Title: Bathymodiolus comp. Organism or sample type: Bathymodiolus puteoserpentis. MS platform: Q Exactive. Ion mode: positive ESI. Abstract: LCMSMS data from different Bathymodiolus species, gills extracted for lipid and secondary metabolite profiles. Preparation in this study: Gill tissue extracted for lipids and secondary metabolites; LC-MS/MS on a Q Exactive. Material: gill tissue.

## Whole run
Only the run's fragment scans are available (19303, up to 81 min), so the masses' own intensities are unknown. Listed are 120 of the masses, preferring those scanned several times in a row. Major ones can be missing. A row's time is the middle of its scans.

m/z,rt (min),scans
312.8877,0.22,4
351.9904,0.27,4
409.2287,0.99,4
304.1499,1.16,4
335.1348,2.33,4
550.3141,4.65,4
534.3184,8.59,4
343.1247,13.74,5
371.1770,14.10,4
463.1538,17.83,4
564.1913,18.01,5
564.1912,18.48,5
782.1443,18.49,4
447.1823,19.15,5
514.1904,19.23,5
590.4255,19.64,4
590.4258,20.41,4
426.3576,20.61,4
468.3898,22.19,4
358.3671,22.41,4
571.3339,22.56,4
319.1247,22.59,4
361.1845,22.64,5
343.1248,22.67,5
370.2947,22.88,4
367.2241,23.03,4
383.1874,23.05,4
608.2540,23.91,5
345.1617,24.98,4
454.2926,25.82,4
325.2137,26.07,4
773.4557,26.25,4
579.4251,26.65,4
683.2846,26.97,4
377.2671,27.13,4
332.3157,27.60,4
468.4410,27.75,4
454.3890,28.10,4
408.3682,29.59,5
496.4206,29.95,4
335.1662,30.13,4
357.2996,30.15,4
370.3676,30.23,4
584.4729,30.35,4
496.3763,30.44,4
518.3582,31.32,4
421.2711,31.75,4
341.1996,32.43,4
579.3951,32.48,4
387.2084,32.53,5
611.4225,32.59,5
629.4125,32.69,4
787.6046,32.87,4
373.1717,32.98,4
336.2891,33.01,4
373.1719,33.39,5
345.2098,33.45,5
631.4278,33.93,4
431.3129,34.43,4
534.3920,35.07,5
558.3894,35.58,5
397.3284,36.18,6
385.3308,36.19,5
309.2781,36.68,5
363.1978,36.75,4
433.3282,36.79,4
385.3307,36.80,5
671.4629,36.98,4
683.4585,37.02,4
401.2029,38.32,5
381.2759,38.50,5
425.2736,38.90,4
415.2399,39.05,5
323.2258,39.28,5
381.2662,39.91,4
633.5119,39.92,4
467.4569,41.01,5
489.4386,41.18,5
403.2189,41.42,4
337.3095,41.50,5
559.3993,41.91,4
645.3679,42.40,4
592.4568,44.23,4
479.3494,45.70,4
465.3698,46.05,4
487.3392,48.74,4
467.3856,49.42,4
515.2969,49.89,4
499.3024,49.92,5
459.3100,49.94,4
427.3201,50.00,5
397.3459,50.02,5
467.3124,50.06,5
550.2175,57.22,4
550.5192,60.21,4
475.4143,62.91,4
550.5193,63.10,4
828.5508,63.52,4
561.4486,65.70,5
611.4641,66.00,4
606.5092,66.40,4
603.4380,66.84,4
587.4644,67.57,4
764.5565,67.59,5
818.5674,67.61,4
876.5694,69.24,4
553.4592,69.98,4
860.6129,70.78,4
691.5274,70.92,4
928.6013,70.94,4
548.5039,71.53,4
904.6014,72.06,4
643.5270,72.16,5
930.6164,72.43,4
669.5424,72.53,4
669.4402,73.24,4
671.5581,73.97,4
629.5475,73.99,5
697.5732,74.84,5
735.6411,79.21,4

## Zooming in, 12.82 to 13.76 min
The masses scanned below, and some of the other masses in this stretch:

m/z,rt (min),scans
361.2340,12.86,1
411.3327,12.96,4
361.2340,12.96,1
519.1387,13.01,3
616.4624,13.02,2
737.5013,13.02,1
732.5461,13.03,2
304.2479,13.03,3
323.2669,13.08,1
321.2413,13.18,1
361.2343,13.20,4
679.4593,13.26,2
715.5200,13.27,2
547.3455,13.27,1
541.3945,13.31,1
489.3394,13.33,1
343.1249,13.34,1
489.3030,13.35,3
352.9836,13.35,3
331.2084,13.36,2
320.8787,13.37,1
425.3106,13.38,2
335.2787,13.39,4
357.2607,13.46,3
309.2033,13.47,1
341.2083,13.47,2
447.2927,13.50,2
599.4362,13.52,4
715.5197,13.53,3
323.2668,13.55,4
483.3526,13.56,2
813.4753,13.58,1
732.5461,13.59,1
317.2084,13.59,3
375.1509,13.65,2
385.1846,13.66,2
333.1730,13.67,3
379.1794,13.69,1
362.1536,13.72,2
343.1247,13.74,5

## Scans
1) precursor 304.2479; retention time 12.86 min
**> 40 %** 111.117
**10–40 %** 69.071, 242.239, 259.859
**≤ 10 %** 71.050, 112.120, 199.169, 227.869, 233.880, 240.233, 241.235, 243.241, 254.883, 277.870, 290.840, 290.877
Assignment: [M+NH4]+ of C16H30O4; best candidate, uncertain: 2,2,4-Trimethyl-1,3-pentadienol diisobutyrate, CC(C)C(=O)OCC(C)(C)C(OC(=O)C(C)C)C(C)C. Estimated probability 0.69.
Assigned peaks:
  69.071 = C5H9+
  111.117 = C8H15+ (C8H19NO4 lost)
  199.169 = C12H23O2+ (C4H11NO2 lost)
Structure candidates for C16H30O4 [M+NH4]+, most likely first:
  0.69 2,2,4-Trimethyl-1,3-pentadienol diisobutyrate, CC(C)C(=O)OCC(C)(C)C(OC(=O)C(C)C)C(C)C
  0.05 (3-butanoyloxy-2,2,4-trimethylpentyl) butanoate, CCCC(=O)OCC(C)(C)C(OC(=O)CCC)C(C)C
  0.26 other

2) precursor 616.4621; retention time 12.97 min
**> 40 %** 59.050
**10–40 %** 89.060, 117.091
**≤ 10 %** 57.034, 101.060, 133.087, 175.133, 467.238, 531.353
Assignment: [M+NH4]+ of C30H62O11: PPG (10), CC(O)COC(C)COC(C)COC(C)COC(C)COC(C)COC(C)COC(C)COC(C)COC(C)CO, or an isomer much like it. Estimated probability 0.96. Class: Organooxygen compounds.
Assigned peaks:
  57.034 = C3H5O+
  59.050 = C3H7O+
  89.060 = C4H9O2+
  117.091 = C6H13O2+
  133.087 = C6H13O3+
  175.133 = C9H19O3+
Structure candidates for C30H62O11 [M+NH4]+, most likely first:
  0.34 PPG (10), CC(O)COC(C)COC(C)COC(C)COC(C)COC(C)COC(C)COC(C)COC(C)COC(C)CO
  0.66 other

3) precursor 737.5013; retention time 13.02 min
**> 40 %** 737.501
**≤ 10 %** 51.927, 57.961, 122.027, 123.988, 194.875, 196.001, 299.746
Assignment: Composition C36H74NaO13+; not identified further. Another ion of the same compound would help confirm this.

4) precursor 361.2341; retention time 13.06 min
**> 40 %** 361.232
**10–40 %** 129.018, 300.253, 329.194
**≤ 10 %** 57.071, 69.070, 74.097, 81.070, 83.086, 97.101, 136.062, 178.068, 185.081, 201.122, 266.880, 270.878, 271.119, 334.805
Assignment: Low-mass fragments fit 136.062 C5H6N5+, 97.101 C7H13+, 83.086 C6H11+, 81.070 C6H9+, 74.097 C4H12N+, 69.070 C5H9+, 57.071 C4H9+. Commonly read as 136.062 (protonated adenine), though other structures fit.

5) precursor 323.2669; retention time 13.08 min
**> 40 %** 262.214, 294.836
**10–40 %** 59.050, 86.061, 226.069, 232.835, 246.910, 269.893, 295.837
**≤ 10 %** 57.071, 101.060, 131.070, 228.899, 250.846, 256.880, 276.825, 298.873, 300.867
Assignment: Best ion formula, uncertain: C17H36N2NaO2+. Much of the strong signal is not assigned to this ion.

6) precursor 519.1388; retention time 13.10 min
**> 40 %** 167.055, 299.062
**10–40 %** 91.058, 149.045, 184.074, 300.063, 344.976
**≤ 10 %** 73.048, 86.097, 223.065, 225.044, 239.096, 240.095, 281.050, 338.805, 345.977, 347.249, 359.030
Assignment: Reads as siloxane background ion. Estimated probability 0.95.

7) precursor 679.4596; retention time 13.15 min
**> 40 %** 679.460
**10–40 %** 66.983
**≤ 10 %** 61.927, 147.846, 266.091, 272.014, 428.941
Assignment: Composition C33H68NaO12+; not identified further. Another ion of the same compound would help confirm this.

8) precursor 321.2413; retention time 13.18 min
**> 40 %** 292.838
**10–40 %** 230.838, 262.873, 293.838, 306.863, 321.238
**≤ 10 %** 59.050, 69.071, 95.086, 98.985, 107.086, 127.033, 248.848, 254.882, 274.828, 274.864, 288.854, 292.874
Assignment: Low-mass fragments fit 107.086 C8H11+, 69.071 C5H9+.

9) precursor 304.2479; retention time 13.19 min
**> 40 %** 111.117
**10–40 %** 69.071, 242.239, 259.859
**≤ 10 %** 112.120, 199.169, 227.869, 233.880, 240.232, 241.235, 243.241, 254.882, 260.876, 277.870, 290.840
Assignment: [M+NH4]+ of C16H30O4; best candidate, uncertain: 2,2,4-Trimethyl-1,3-pentadienol diisobutyrate, CC(C)C(=O)OCC(C)(C)C(OC(=O)C(C)C)C(C)C. Estimated probability 0.69.
Assigned peaks:
  69.071 = C5H9+
  111.117 = C8H15+ (C8H19NO4 lost)
  199.169 = C12H23O2+ (C4H11NO2 lost)
Structure candidates for C16H30O4 [M+NH4]+, most likely first:
  0.69 2,2,4-Trimethyl-1,3-pentadienol diisobutyrate, CC(C)C(=O)OCC(C)(C)C(OC(=O)C(C)C)C(C)C
  0.05 (3-butanoyloxy-2,2,4-trimethylpentyl) butanoate, CCCC(=O)OCC(C)(C)C(OC(=O)CCC)C(C)C
  0.26 other

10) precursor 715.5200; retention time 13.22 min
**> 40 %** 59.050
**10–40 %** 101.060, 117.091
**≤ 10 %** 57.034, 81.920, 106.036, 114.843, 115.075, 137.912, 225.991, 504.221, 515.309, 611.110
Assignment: [M+H]+ of C36H74O13, probably PPG (12), CC(O)COC(C)COC(C)COC(C)COC(C)COC(C)COC(C)COC(C)COC(C)COC(C)COC(C)COC(C)CO. Estimated probability 0.89. Class: Organooxygen compounds.
Assigned peaks:
  59.050 = C3H7O+
  101.060 = C5H9O2+
  117.091 = C6H13O2+
Structure candidates for C36H74O13 [M+H]+, most likely first:
  0.89 PPG (12), CC(O)COC(C)COC(C)COC(C)COC(C)COC(C)COC(C)COC(C)COC(C)COC(C)COC(C)COC(C)CO
  0.11 other

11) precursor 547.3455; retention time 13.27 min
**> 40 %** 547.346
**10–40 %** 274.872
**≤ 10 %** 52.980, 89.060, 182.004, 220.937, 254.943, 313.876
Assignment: Composition C26H52NaO10+; not identified further. Another ion of the same compound would help confirm this.

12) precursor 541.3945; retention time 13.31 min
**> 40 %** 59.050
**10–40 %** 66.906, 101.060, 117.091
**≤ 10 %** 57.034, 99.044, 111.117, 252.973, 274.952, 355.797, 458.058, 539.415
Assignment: [M+H]+ of C27H56O10; best candidate, uncertain: PPG (9), CC(O)COC(C)COC(C)COC(C)COC(C)COC(C)COC(C)COC(C)COC(C)CO. Estimated probability 0.70. Class: Organooxygen compounds.
Assigned peaks:
  57.034 = C3H5O+
  59.050 = C3H7O+
  101.060 = C5H9O2+
  117.091 = C6H13O2+
Structure candidates for C27H56O10 [M+H]+, most likely first:
  0.70 PPG (9), CC(O)COC(C)COC(C)COC(C)COC(C)COC(C)COC(C)COC(C)COC(C)CO
  0.30 other

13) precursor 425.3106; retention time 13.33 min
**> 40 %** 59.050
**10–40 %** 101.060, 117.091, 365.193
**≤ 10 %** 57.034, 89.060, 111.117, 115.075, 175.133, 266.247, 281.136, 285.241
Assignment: [M+H]+ of C21H44O8, probably PPG (7), CC(O)COC(C)COC(C)COC(C)COC(C)COC(C)COC(C)CO. Estimated probability 0.70. Class: Organooxygen compounds.
Assigned peaks:
  57.034 = C3H5O+
  59.050 = C3H7O+
  101.060 = C5H9O2+
  117.091 = C6H13O2+
Structure candidates for C21H44O8 [M+H]+, most likely first:
  0.70 PPG (7), CC(O)COC(C)COC(C)COC(C)COC(C)COC(C)COC(C)CO
  0.30 other

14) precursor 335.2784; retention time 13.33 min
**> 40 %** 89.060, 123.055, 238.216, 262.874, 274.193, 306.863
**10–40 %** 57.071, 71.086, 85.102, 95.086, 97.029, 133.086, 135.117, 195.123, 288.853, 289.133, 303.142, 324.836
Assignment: Best ion formula, uncertain: C18H39O5+. Much of the strong signal is not assigned to this ion.

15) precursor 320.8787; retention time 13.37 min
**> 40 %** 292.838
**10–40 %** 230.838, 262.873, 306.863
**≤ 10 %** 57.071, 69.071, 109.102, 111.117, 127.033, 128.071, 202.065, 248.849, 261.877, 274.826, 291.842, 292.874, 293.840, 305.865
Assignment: Reads as inorganic or metal-containing ion. Estimated probability 0.80.

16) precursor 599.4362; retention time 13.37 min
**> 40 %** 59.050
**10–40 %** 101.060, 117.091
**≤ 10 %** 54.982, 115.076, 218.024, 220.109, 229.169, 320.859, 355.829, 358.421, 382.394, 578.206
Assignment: [M+H]+ of C30H62O11; a weak lead is CC(O)COC(C)COC(C)COC(C)COC(C)COCC(C)OCC(C)OCC(C)OCC(C)OCC(C)O or something close to it. Estimated probability 0.52. Class: Organooxygen compounds.
Assigned peaks:
  59.050 = C3H7O+
  101.060 = C5H9O2+
  115.076 = C6H11O2+
  117.091 = C6H13O2+

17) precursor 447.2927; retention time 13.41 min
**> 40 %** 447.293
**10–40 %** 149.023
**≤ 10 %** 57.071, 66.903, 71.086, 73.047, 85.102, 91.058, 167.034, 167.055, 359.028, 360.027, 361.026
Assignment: Composition C21H44NaO8+; not identified further. Another ion of the same compound would help confirm this.

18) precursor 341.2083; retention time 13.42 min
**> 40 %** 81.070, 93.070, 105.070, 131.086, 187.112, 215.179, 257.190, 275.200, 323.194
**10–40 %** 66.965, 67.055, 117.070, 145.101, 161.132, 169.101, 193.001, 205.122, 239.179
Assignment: Low-mass fragments fit 161.132 C12H17+, 145.101 C11H13+, 131.086 C10H11+, 117.070 C9H9+, 105.070 C8H9+, 93.070 C7H9+, 81.070 C6H9+, 67.055 C5H7+.

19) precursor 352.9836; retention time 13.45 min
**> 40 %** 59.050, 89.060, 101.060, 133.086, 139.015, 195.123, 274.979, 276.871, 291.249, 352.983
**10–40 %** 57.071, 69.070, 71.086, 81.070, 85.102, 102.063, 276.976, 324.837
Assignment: Low-mass fragments fit 101.060 C5H9O2+, 89.060 C4H9O2+, 85.102 C6H13+, 81.070 C6H9+, 71.086 C5H11+, 69.070 C5H9+, 57.071 C4H9+. Commonly read as 89.060 (polyethylene glycol unit), though other structures fit.

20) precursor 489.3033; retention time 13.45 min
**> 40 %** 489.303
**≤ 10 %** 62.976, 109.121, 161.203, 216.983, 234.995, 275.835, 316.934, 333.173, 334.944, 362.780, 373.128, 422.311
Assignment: Composition C23H46NaO9+; not identified further. Another ion of the same compound would help confirm this.

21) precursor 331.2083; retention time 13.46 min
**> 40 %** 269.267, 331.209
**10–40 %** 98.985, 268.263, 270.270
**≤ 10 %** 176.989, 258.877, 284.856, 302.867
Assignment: Composition C15H32NaO6+; not identified further. Another ion of the same compound would help confirm this. Much of the strong signal is not assigned to this ion.

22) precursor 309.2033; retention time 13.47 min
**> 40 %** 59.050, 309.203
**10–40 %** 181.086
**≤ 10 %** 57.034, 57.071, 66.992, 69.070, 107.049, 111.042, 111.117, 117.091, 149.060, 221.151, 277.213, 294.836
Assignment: [M+Na]+ of C16H30O4; best candidate, uncertain: 2,2,4-Trimethyl-1,3-pentadienol diisobutyrate, CC(C)C(=O)OCC(C)(C)C(OC(=O)C(C)C)C(C)C. Estimated probability 0.52.
Assigned peaks:
  57.034 = C3H5O+
  59.050 = C3H7O+
  107.049 = C7H7O+
  111.042 = C4H8NaO2+ (C12H22O2 lost)
  111.117 = C8H15+ (C8H15NaO4 lost)
  117.091 = C6H13O2+ (C10H17NaO2 lost)
  221.151 = C12H22NaO2+ (C4H8O2 lost)
  309.203 = C16H30NaO4+ (precursor)
Structure candidates for C16H30O4 [M+Na]+, most likely first:
  0.52 2,2,4-Trimethyl-1,3-pentadienol diisobutyrate, CC(C)C(=O)OCC(C)(C)C(OC(=O)C(C)C)C(C)C
  0.48 other

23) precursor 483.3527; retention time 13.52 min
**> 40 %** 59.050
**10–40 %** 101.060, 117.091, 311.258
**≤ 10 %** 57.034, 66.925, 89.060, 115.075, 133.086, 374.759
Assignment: Likely PPG (8), CC(O)COC(C)COC(C)COC(C)COC(C)COC(C)COC(C)COC(C)CO or a close isomer (C24H50O9, [M+H]+). Estimated probability 0.80. Class: Organooxygen compounds.
Assigned peaks:
  57.034 = C3H5O+
  59.050 = C3H7O+
  89.060 = C4H9O2+
  101.060 = C5H9O2+
  117.091 = C6H13O2+
  133.086 = C6H13O3+
Structure candidates for C24H50O9 [M+H]+, most likely first:
  0.21 PPG (8), CC(O)COC(C)COC(C)COC(C)COC(C)COC(C)COC(C)COC(C)CO
  0.13 CC(O)COC(C)COC(C)COC(C)COCC(C)OCC(C)OCC(C)OCC(C)O
  0.66 other

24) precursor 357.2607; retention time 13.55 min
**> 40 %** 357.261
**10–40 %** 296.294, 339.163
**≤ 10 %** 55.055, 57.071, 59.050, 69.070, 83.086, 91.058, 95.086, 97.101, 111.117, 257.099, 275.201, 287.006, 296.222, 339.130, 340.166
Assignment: Low-mass fragments fit 111.117 C8H15+, 97.101 C7H13+, 95.086 C7H11+, 83.086 C6H11+, 69.070 C5H9+, 59.050 C3H7O+, 57.071 C4H9+.

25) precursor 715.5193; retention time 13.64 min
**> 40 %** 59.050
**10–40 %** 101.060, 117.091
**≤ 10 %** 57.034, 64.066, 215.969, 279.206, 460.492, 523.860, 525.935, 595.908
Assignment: [M+H]+ of C36H74O13, probably PPG (12), CC(O)COC(C)COC(C)COC(C)COC(C)COC(C)COC(C)COC(C)COC(C)COC(C)COC(C)COC(C)CO. Estimated probability 0.89. Class: Organooxygen compounds.
Assigned peaks:
  57.034 = C3H5O+
  59.050 = C3H7O+
  101.060 = C5H9O2+
  117.091 = C6H13O2+
Structure candidates for C36H74O13 [M+H]+, most likely first:
  0.89 PPG (12), CC(O)COC(C)COC(C)COC(C)COC(C)COC(C)COC(C)COC(C)COC(C)COC(C)COC(C)COC(C)CO
  0.11 other

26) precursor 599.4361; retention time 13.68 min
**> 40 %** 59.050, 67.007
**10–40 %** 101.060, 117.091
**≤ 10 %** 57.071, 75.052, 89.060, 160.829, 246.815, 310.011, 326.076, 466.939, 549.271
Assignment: [M+H]+ of C30H62O11; a weak lead is CC(O)COC(C)COC(C)COC(C)COC(C)COCC(C)OCC(C)OCC(C)OCC(C)OCC(C)O or something close to it. Estimated probability 0.52. Class: Organooxygen compounds.
Assigned peaks:
  57.071 = C4H9+
  59.050 = C3H7O+
  89.060 = C4H9O2+
  101.060 = C5H9O2+
  117.091 = C6H13O2+

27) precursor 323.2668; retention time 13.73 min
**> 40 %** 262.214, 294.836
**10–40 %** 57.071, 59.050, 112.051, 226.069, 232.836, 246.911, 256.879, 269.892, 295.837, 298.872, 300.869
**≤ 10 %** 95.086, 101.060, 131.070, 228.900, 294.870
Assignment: Low-mass fragments fit 112.051 C4H6N3O+, 101.060 C5H9O2+.

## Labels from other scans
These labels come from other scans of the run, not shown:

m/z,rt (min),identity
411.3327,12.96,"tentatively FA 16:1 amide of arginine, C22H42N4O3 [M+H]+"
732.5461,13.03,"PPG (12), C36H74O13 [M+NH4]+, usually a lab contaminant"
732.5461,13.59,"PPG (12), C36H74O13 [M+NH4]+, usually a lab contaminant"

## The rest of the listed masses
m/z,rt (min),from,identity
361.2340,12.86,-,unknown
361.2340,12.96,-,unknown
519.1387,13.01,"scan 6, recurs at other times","probably a siloxane background ion (perhaps background, or a peak's tail)"
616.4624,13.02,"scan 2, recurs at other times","PPG (10) or an isomer, C30H62O11 [M+NH4]+, usually a lab contaminant (perhaps background, or a peak's tail)"
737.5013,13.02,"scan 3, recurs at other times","probably C36H74NaO13+ (perhaps background, or a peak's tail)"
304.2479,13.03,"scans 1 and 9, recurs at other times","tentatively 2,2,4-Trimethyl-1,3-pentadienol diisobutyrate, C16H30O4 [M+NH4]+, usually a lab contaminant (perhaps background, or a peak's tail)"
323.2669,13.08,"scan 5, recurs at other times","tentatively C17H36N2NaO2+ (the spectrum may be mixed) (perhaps background, or a peak's tail)"
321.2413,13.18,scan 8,unknown
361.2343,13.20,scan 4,unknown
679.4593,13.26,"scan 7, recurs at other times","probably C33H68NaO12+ (perhaps background, or a peak's tail)"
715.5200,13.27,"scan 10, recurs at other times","likely PPG (12), C36H74O13 [M+H]+, usually a lab contaminant (perhaps background, or a peak's tail)"
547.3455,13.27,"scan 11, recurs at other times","probably C26H52NaO10+ (perhaps background, or a peak's tail)"
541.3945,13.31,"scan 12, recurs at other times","tentatively PPG (9), C27H56O10 [M+H]+, usually a lab contaminant (perhaps background, or a peak's tail)"
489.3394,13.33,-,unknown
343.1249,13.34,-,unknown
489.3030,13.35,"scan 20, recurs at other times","probably C23H46NaO9+ (perhaps background, or a peak's tail)"
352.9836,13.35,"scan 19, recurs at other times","unknown (perhaps background, or a peak's tail)"
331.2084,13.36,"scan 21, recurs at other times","probably C15H32NaO6+ (the spectrum may be mixed) (perhaps background, or a peak's tail)"
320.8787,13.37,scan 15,probably an inorganic or metal-containing ion
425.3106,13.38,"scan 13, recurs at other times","likely PPG (7), C21H44O8 [M+H]+, usually a lab contaminant (perhaps background, or a peak's tail)"
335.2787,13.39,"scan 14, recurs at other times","tentatively C18H39O5+ (the spectrum may be mixed) (perhaps background, or a peak's tail)"
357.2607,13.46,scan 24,unknown
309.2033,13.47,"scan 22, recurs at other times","tentatively 2,2,4-Trimethyl-1,3-pentadienol diisobutyrate, C16H30O4 [M+Na]+, usually a lab contaminant (perhaps background, or a peak's tail)"
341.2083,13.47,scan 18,unknown
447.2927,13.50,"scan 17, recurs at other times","probably C21H44NaO8+ (perhaps background, or a peak's tail)"
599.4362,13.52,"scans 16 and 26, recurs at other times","tentatively CC(O)COC(C)COC(C)COC(C)COC(C)COCC(C)OCC(C)OCC(C)OCC(C)OCC(C)O or an isomer, C30H62O11 [M+H]+, usually a lab contaminant (perhaps background, or a peak's tail)"
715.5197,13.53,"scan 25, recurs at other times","likely PPG (12), C36H74O13 [M+H]+, usually a lab contaminant (perhaps background, or a peak's tail)"
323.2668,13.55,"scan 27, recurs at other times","unknown (perhaps background, or a peak's tail)"
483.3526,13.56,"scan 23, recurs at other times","likely PPG (8) or an isomer, C24H50O9 [M+H]+, usually a lab contaminant (perhaps background, or a peak's tail)"
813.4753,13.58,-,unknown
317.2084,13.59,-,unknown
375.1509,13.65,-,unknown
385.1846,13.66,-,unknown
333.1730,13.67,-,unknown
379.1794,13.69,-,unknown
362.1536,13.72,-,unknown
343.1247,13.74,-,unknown